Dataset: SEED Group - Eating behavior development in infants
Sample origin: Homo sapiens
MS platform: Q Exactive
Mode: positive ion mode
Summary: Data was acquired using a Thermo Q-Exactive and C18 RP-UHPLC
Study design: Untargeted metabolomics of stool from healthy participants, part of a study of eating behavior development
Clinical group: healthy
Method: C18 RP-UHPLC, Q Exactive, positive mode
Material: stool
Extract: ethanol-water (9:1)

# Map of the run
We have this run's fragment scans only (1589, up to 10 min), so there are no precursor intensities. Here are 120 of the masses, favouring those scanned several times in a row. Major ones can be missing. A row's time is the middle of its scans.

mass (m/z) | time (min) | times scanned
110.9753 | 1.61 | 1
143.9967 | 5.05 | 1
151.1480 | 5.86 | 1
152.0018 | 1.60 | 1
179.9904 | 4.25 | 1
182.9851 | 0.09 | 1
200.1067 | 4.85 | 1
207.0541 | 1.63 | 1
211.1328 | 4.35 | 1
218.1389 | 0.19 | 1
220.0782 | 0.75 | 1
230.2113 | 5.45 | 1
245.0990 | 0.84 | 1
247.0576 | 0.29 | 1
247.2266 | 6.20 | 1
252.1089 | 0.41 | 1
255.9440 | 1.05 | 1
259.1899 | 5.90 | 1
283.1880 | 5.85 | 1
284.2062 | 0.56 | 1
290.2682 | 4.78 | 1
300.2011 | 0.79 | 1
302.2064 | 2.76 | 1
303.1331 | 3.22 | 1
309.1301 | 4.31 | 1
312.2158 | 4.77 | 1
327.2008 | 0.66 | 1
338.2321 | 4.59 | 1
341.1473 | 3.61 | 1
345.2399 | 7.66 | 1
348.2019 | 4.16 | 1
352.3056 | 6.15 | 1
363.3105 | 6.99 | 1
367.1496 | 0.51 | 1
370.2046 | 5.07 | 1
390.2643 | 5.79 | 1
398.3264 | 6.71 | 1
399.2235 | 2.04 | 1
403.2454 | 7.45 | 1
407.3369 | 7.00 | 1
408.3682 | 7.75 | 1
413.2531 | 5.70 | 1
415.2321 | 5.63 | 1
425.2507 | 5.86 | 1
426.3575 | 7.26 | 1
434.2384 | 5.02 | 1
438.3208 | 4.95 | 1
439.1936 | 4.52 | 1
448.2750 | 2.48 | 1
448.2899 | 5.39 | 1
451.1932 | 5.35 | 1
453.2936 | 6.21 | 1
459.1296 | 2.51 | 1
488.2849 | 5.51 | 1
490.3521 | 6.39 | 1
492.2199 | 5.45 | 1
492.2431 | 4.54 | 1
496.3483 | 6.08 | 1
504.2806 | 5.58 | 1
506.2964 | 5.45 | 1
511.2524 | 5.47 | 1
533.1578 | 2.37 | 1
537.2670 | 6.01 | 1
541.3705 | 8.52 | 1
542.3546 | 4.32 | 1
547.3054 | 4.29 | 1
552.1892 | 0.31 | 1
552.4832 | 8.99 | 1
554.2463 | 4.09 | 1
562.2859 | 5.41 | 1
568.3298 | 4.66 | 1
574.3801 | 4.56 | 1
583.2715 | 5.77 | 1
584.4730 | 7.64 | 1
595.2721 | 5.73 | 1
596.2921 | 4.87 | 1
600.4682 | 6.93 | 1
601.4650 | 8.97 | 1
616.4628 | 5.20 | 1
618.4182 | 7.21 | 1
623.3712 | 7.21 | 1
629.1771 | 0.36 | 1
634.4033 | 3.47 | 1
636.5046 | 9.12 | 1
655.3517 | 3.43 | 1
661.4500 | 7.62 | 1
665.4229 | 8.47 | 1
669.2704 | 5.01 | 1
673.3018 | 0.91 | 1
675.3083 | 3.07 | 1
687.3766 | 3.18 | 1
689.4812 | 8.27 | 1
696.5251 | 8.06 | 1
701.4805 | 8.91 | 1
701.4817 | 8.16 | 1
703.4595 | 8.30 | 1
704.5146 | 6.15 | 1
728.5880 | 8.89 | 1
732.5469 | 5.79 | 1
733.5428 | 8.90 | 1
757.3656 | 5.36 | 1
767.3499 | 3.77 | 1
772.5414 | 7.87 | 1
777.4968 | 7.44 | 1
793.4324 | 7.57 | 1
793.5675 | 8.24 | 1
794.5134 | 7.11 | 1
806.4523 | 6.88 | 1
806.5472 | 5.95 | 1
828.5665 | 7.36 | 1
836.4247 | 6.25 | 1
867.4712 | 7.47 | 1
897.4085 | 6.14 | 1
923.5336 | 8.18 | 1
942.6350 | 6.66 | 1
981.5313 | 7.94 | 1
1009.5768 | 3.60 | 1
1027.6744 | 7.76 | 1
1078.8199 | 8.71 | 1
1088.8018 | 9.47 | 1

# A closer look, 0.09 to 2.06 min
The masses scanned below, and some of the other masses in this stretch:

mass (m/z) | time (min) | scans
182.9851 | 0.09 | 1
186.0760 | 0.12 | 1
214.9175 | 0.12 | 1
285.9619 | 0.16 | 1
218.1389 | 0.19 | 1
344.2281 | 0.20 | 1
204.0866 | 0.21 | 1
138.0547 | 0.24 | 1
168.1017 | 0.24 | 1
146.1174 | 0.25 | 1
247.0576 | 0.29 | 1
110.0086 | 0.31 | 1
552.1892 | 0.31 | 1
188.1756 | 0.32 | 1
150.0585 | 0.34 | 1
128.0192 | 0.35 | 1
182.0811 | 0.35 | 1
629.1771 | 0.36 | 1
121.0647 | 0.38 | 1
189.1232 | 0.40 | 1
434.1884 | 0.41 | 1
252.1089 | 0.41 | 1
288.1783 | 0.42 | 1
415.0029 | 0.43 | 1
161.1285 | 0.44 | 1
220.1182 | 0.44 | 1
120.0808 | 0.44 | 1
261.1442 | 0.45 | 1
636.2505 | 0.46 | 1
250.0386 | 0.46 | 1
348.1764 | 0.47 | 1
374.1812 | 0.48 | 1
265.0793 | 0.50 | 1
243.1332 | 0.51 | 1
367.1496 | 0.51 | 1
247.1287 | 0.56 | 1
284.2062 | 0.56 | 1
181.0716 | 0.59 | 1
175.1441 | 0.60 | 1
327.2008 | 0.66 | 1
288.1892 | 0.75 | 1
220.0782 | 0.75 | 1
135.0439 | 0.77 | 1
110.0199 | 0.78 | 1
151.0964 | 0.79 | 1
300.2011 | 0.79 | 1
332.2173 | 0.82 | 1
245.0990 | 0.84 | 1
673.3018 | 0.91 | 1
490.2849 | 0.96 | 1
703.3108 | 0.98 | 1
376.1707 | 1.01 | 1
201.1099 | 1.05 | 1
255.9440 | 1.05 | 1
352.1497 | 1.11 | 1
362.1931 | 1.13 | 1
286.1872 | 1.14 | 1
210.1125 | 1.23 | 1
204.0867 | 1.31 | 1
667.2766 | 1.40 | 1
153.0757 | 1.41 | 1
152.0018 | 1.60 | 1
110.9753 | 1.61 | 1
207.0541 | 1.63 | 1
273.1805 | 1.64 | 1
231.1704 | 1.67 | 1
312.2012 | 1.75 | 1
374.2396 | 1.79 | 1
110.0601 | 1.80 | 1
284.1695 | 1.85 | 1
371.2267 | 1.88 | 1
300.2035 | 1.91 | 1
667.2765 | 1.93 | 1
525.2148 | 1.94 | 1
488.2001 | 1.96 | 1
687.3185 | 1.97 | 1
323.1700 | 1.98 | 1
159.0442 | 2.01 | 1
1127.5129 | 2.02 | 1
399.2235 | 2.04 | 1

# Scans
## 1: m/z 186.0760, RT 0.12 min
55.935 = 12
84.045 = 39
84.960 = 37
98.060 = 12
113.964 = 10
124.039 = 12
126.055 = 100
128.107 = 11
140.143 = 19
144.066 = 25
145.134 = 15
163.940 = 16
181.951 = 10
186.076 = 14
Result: Fragments: 144.066 C6H10NO3+, 126.055 C6H8NO2+, 84.045 C4H6NO+. Composition C8H12NO4+; not identified further. (p = 1.00).
Chance of each structure for C8H13NO5 [M+H-H2O]+:
- CC(=O)NC1C2OCC(O2)C(O)C1O, p=17%
- other, p=83%

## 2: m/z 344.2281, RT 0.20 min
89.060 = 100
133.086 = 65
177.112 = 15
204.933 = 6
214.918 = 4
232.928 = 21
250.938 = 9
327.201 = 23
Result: C14H30O8, seen as [M+NH4]+; assigned to heptaethylene glycol, OCCOCCOCCOCCOCCOCCOCCO. (p = 0.94). Likely class: Organooxygen compounds.
Chance of each structure for C14H30O8 [M+NH4]+:
- heptaethylene glycol, OCCOCCOCCOCCOCCOCCOCCO, p=94%
- other, p=6%

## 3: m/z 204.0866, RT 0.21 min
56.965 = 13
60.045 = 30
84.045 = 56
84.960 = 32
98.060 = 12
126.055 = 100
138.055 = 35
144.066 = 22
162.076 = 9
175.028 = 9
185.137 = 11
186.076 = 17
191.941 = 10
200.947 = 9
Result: Assigned ions: 186.076 C8H12NO4+, 144.066 C6H10NO3+, 138.055 C7H8NO2+, 126.055 C6H8NO2+, 84.045 C4H6NO+, 60.045 C2H6NO+. Composition C8H14NO5+; not identified further. (p = 1.00).
Chance of each structure for C8H15NO6 [M+H-H2O]+:
- N-acetylglucosamine, CC(=O)NC1C(O)OC(CO)C(O)C1O, p=14%
- other, p=86%

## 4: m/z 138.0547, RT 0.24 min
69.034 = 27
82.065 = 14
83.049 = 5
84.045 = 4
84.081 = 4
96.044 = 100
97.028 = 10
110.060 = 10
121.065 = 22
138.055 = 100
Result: Fragment formulas: 96.044 C5H6NO+, 82.065 C5H8N+, 69.034 C4H5O+. Composition C7H8NO2+; not identified further. (p = 1.00)

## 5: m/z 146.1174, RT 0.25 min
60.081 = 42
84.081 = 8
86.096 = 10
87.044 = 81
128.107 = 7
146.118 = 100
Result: Composition C7H16NO2+; not identified further. (p = 1.00)

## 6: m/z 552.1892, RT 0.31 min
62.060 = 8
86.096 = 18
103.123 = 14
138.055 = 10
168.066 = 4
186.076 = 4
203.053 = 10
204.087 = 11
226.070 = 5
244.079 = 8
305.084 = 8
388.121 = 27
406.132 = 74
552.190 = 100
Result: Assigned product ions: 406.132 C14H25NNaO11+, 388.121 C14H23NNaO10+. Level 3: C20H35NO15 | [M+Na]+ | Glycan H-Trisaccharide or isomer | CC(=O)NC1C(O)OC(CO)C(OC2OC(CO)C(O)C(O)C2OC2OC(C)C(O)C(O)C2O)C1O Ambiguous: Glycan Le-X Trisaccharide (CC(=O)NC1C(O)OC(CO)C(OC2OC(CO)C(O)C(O)C2O)C1OC1OC(C)C(O)C(O)C1O) fits too. Class: Organic oxygen compounds / Organooxygen compounds.

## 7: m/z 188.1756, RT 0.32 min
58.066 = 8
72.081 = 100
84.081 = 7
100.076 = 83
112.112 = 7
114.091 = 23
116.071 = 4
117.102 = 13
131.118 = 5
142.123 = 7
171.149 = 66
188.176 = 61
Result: Assigned product ions: 100.076 C5H10NO+, 72.081 C4H10N+. Putatively N1-Acetylspermidine (C9H21N3O, [M+H]+): CC(=O)NCCCNCCCCN. Belongs to Organic acids and derivatives / Carboximidic acids and derivatives.

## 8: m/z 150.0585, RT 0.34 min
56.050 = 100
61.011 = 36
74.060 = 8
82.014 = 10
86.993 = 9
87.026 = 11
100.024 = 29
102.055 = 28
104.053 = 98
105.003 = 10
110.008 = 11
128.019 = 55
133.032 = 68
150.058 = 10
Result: Assigned product ions: 133.032 C5H9O2S+, 104.053 C4H10NS+, 102.055 C4H8NO2+, 87.026 C4H7S+, 61.011 C2H5S+, 56.050 C3H6N+. Formula C5H11NO2S, ion [M+H]+. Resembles Methionine (C(=O)(O)C(N)CCSC) but not peak for peak; possibly an isomer. (Organic acids and derivatives > Carboxylic acids and derivatives)

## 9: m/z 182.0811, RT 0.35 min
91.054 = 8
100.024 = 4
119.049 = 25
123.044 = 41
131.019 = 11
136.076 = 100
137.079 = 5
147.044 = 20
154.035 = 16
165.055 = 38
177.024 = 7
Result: The precursor loses H3N (ammonia) to 165.055, CH2O2 (formic acid (or H2O + CO)) to 136.076. Diagnostic: 136.076 tyrosine immonium. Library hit: Tyrosine; C9H11NO3; [M+H]+; NC(Cc1ccc(O)cc1)C(=O)O. Class: Carboxylic acids and derivatives.

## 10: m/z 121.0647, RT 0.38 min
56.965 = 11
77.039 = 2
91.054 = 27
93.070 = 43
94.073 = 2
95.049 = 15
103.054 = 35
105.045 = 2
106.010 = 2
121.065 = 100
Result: Fragment formulas: 103.054 C8H7+, 93.070 C7H9+, 91.054 C7H7+. Composition C8H9O+; not identified further. (p = 1.00)

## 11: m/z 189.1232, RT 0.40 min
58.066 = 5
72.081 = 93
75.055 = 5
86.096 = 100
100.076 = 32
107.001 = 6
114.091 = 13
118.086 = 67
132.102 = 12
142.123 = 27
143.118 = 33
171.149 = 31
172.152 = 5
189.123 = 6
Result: Peaks explained: 143.118 C7H15N2O+, 118.086 C5H12NO2+, 114.091 C6H12NO+, 100.076 C5H10NO+, 86.096 C5H12N+, 72.081 C4H10N+. Likely formula C8H16N2O3 ([M+H]+, ion C8H17N2O3+). (p = 0.99). Likely class: Carboxylic acids and derivatives.
Chance of each structure for C8H16N2O3 [M+H]+:
- Gly-Ile, CCC(C)C(NC(=O)CN)C(=O)O, p=6%
- Ala-Val, CC(N)C(=O)NC(C(=O)O)C(C)C, p=4%
- other, p=90%

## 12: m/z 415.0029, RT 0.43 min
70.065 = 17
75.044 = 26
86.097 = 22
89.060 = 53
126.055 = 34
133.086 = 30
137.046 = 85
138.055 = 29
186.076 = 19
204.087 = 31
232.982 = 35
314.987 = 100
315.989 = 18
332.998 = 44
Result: By mass alone: 138.055 C7H8NO2+, 137.046 C5H5N4O+, 126.055 C6H8NO2+, 89.060 C4H9O2+, 75.044 C3H7O2+. Often a marker: 89.060 (polyethylene glycol unit); isomers are possible. Formula: undetermined. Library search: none.

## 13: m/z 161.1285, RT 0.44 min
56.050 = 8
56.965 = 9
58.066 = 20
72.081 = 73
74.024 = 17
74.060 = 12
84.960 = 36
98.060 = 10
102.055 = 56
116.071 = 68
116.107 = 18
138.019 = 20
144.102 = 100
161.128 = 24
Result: Assigned product ions: 144.102 C7H14NO2+, 116.071 C5H10NO2+, 102.055 C4H8NO2+, 72.081 C4H10N+. Composition C7H17N2O2+; not identified further. (p = 1.00)

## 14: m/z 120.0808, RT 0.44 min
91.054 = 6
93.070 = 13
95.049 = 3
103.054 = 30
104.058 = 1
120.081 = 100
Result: Assigned product ions: 103.054 C8H7+, 93.070 C7H9+. Composition C8H10N+; not identified further. (p = 1.00)

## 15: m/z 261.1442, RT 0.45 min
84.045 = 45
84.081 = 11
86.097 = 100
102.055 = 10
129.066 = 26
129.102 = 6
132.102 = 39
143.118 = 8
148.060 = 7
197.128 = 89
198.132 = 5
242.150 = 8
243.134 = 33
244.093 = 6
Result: Assigned product ions: 197.128 C10H17N2O2+, 86.097 C5H12N+. Likely formula C11H20N2O5 ([M+H]+, ion C11H21N2O5+). (p = 0.97). Likely class: Carboxylic acids and derivatives.
Chance of each structure for C11H20N2O5 [M+H]+:
- glutamylisoleucine, CCC(C)C(NC(=O)C(N)CCC(=O)O)C(=O)O, p=43%
- Glu-Leu, CC(C)CC(NC(=O)C(N)CCC(=O)O)C(=O)O, p=3%
- gamma-Glu-Ile, CCC(C)C(NC(=O)CCC(N)C(=O)O)C(=O)O, p=3%
- other, p=51%

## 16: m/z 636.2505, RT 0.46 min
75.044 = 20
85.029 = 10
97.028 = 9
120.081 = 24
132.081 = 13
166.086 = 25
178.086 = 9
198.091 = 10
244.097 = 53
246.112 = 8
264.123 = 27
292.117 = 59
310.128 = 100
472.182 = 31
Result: Fragment formulas: 310.128 C15H20NO6+, 292.117 C15H18NO5+. Likely formula C27H41NO16 ([M+H]+, ion C27H42NO16+). (p = 0.97) Likely class: Organooxygen compounds.

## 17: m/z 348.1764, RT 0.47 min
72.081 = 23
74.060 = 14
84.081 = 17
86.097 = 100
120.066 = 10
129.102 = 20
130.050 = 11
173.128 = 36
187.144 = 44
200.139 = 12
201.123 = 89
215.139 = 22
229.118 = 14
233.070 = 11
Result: Fragment formulas: 201.123 C9H17N2O3+, 187.144 C9H19N2O2+, 86.097 C5H12N+. Likely formula C14H25N3O7 ([M+H]+, ion C14H26N3O7+). (p = 0.95) Likely class: Polypeptides.

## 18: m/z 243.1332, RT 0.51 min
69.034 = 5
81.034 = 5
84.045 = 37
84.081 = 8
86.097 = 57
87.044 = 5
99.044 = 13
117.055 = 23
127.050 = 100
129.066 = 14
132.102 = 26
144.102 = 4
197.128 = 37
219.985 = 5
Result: Elutes with scan 15, and together they fit one molecule, C11H20N2O5, as [M+H]+ there and [M+H-H2O]+ here. That would make the ion C11H19N2O4+.

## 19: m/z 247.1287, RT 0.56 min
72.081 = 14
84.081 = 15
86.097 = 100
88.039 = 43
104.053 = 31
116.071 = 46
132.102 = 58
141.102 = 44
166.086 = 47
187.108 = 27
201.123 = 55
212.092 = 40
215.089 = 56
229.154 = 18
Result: Assigned product ions: 132.102 C6H14NO2+, 86.097 C5H12N+. Likely formula C10H18N2O5 ([M+H]+, ion C10H19N2O5+). (p = 0.96). Likely class: Carboxylic acids and derivatives.
Chance of each structure for C10H18N2O5 [M+H]+:
- Asp-Ile, CCC(C)C(NC(=O)C(N)CC(=O)O)C(=O)O, p=16%
- aspartylleucine, CC(C)CC(NC(=O)C(N)CC(=O)O)C(=O)O, p=10%
- other, p=74%

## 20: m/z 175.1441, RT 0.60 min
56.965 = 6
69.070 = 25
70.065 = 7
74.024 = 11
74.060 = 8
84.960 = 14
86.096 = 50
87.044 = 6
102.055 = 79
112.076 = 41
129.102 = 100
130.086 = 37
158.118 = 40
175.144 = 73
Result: Assigned product ions: 158.118 C8H16NO2+, 130.086 C6H12NO2+, 129.102 C6H13N2O+, 112.076 C6H10NO+, 102.055 C4H8NO2+, 86.096 C5H12N+. Likely formula C8H18N2O2 ([M+H]+, ion C8H19N2O2+). (p = 0.74).
Chance of each structure for C8H18N2O2 [M+H]+:
- ethyl N-(5-aminopentyl)carbamate, CCOC(=O)NCCCCCN, p=13%
- CC(O)C(=O)NCCCCCN (in silico), p=7%
- other, p=80%

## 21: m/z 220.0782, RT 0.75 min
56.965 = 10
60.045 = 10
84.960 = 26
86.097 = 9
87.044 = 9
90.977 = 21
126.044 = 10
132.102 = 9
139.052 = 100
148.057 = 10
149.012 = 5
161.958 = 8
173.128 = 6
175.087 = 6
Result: By mass alone: 60.045 C2H6NO+. Formula: undetermined. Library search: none.

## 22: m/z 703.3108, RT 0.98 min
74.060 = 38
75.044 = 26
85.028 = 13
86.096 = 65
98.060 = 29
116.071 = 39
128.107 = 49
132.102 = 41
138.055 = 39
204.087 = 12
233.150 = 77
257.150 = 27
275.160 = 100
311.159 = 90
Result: By mass alone: 132.102 C6H14NO2+, 116.071 C5H10NO2+, 98.060 C5H8NO+, 86.096 C5H12N+, 74.060 C3H8NO+. Often a marker: 86.096 (leucine or isoleucine immonium); isomers are possible. Formula: undetermined. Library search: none.

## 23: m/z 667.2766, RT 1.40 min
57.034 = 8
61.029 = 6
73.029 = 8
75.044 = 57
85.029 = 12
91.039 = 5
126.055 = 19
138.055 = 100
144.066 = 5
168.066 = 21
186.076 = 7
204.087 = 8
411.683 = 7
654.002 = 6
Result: Best ion formula, uncertain: C24H47N2O19+. (p = 0.65)

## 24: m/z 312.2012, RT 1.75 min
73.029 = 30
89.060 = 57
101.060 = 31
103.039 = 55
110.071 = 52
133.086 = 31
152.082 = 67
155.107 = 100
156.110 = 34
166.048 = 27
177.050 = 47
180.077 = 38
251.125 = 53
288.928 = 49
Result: Likely formula C13H26O7 ([M+NH4]+, ion C13H30NO7+). A better scan would help confirm this. (p = 0.91).
Chance of each structure for C13H26O7 [M+NH4]+:
- CC(=O)COCCOCCOCCOCCOCCO, p=21%
- other, p=79%

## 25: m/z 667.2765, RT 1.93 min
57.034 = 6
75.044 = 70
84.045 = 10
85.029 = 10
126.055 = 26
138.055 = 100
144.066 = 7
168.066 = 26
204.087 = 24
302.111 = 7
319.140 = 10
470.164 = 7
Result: Peaks explained: 138.055 C7H8NO2+, 126.055 C6H8NO2+, 75.044 C3H7O2+. Best ion formula, uncertain: C24H47N2O19+. (p = 0.65)

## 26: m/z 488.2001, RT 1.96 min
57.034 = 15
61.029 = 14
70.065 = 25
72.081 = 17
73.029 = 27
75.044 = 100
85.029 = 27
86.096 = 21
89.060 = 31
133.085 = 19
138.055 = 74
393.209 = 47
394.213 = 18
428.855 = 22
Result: Likely formula C22H31N3O8 ([M+Na]+, ion C22H31N3NaO8+). This ion alone may not settle the call. (p = 0.81)

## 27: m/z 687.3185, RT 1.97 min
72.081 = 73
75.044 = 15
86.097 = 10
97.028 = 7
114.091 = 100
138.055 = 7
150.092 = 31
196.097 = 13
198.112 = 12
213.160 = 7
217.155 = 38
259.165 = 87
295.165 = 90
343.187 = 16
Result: By mass alone: 150.092 C9H12NO+, 114.091 C6H12NO+, 86.097 C5H12N+, 75.044 C3H7O2+, 72.081 C4H10N+. Tentative formulas, best first: C28H51N2O17+ 0.34. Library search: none.

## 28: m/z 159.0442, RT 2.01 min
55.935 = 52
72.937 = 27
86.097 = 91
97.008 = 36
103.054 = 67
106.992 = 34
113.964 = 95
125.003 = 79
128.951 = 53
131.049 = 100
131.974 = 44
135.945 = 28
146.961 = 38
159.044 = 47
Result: Losses from the precursor: CO to 131.049. By mass alone: 103.054 C8H7+. Formula: undetermined. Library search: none.

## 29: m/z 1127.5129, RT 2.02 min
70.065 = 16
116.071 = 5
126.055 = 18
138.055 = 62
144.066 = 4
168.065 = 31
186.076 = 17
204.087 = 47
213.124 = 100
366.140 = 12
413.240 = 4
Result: By mass alone: 168.065 C8H10NO3+, 138.055 C7H8NO2+, 126.055 C6H8NO2+, 116.071 C5H10NO2+, 70.065 C4H8N+. Often a marker: 70.065 (proline immonium); isomers are possible. Formula: undetermined. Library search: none.

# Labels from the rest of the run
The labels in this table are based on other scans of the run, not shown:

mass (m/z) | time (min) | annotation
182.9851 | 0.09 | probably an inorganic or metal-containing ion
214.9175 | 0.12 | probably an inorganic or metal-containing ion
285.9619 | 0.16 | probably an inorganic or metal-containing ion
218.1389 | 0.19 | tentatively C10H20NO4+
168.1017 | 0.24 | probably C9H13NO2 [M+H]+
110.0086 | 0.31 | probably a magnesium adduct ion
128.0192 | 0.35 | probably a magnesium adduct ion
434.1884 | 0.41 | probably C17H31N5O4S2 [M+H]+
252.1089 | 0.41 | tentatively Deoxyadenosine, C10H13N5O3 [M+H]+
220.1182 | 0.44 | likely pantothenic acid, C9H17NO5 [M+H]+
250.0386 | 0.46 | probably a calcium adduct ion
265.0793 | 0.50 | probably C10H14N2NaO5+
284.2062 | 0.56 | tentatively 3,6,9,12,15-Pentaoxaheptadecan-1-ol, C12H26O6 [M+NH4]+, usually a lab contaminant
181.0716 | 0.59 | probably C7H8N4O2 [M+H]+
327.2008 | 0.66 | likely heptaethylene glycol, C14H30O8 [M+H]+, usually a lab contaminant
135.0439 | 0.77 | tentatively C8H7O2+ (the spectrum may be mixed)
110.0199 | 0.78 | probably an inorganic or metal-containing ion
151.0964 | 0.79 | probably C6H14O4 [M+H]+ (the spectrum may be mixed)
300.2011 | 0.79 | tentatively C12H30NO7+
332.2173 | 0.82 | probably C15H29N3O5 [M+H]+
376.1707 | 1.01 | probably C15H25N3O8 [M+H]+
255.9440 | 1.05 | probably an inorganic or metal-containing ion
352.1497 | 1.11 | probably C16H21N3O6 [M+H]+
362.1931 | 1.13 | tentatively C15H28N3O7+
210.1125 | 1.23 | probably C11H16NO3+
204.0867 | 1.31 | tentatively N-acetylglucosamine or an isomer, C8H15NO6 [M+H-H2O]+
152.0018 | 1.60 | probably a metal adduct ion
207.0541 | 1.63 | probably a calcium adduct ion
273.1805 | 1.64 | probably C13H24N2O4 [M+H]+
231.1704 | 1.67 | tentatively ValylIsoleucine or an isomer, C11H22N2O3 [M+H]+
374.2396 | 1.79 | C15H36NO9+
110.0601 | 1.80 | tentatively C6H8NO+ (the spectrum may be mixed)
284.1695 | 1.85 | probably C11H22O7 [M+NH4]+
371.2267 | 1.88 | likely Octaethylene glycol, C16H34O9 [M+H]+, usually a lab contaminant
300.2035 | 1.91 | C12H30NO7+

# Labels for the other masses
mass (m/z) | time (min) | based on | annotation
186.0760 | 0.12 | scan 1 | C8H12NO4+
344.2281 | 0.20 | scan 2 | heptaethylene glycol, C14H30O8 [M+NH4]+, usually a lab contaminant
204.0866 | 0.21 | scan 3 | C8H14NO5+
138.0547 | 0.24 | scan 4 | C7H8NO2+
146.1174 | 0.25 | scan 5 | C7H16NO2+
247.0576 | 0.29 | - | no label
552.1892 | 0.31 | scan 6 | tentatively Glycan H-Trisaccharide or an isomer, C20H35NO15 [M+Na]+
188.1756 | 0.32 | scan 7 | putatively N1-Acetylspermidine, C9H21N3O [M+H]+
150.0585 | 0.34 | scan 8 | tentatively Methionine or an isomer, C5H11NO2S [M+H]+
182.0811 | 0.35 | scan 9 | putatively Tyrosine, C9H11NO3 [M+H]+
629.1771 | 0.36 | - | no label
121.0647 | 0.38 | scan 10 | C8H9O+
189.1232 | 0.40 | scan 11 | probably C8H16N2O3 [M+H]+
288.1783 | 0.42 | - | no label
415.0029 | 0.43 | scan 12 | no label
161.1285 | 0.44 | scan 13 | C7H17N2O2+
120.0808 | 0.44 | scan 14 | C8H10N+
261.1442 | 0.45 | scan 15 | probably C11H20N2O5 [M+H]+
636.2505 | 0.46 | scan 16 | probably C27H41NO16 [M+H]+
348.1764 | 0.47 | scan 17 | probably C14H25N3O7 [M+H]+
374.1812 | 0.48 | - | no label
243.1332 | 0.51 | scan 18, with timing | probably [M+H-H2O]+ of the molecule that gives 261.1442 (C11H20N2O5)
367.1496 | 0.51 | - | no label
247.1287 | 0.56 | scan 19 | probably C10H18N2O5 [M+H]+
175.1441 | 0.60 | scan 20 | probably C8H18N2O2 [M+H]+
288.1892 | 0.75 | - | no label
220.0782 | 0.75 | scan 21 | no label
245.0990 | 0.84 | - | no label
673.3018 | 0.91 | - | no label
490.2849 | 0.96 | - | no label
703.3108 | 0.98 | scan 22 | no label
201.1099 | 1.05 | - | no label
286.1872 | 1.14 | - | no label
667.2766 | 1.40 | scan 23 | tentatively C24H47N2O19+
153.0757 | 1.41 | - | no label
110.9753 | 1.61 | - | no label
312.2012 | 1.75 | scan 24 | probably C13H26O7 [M+NH4]+
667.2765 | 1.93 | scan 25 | tentatively C24H47N2O19+
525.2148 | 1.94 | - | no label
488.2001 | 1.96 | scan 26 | probably C22H31N3O8 [M+Na]+
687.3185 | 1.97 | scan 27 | no label
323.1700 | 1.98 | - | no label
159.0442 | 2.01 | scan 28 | no label
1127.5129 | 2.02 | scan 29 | no label
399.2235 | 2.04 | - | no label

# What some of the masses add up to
- At 0.45 min, 2 masses probably come from one molecule, C11H20N2O5: 261.1442 [M+H]+ and 243.1332 [M+H-H2O]+.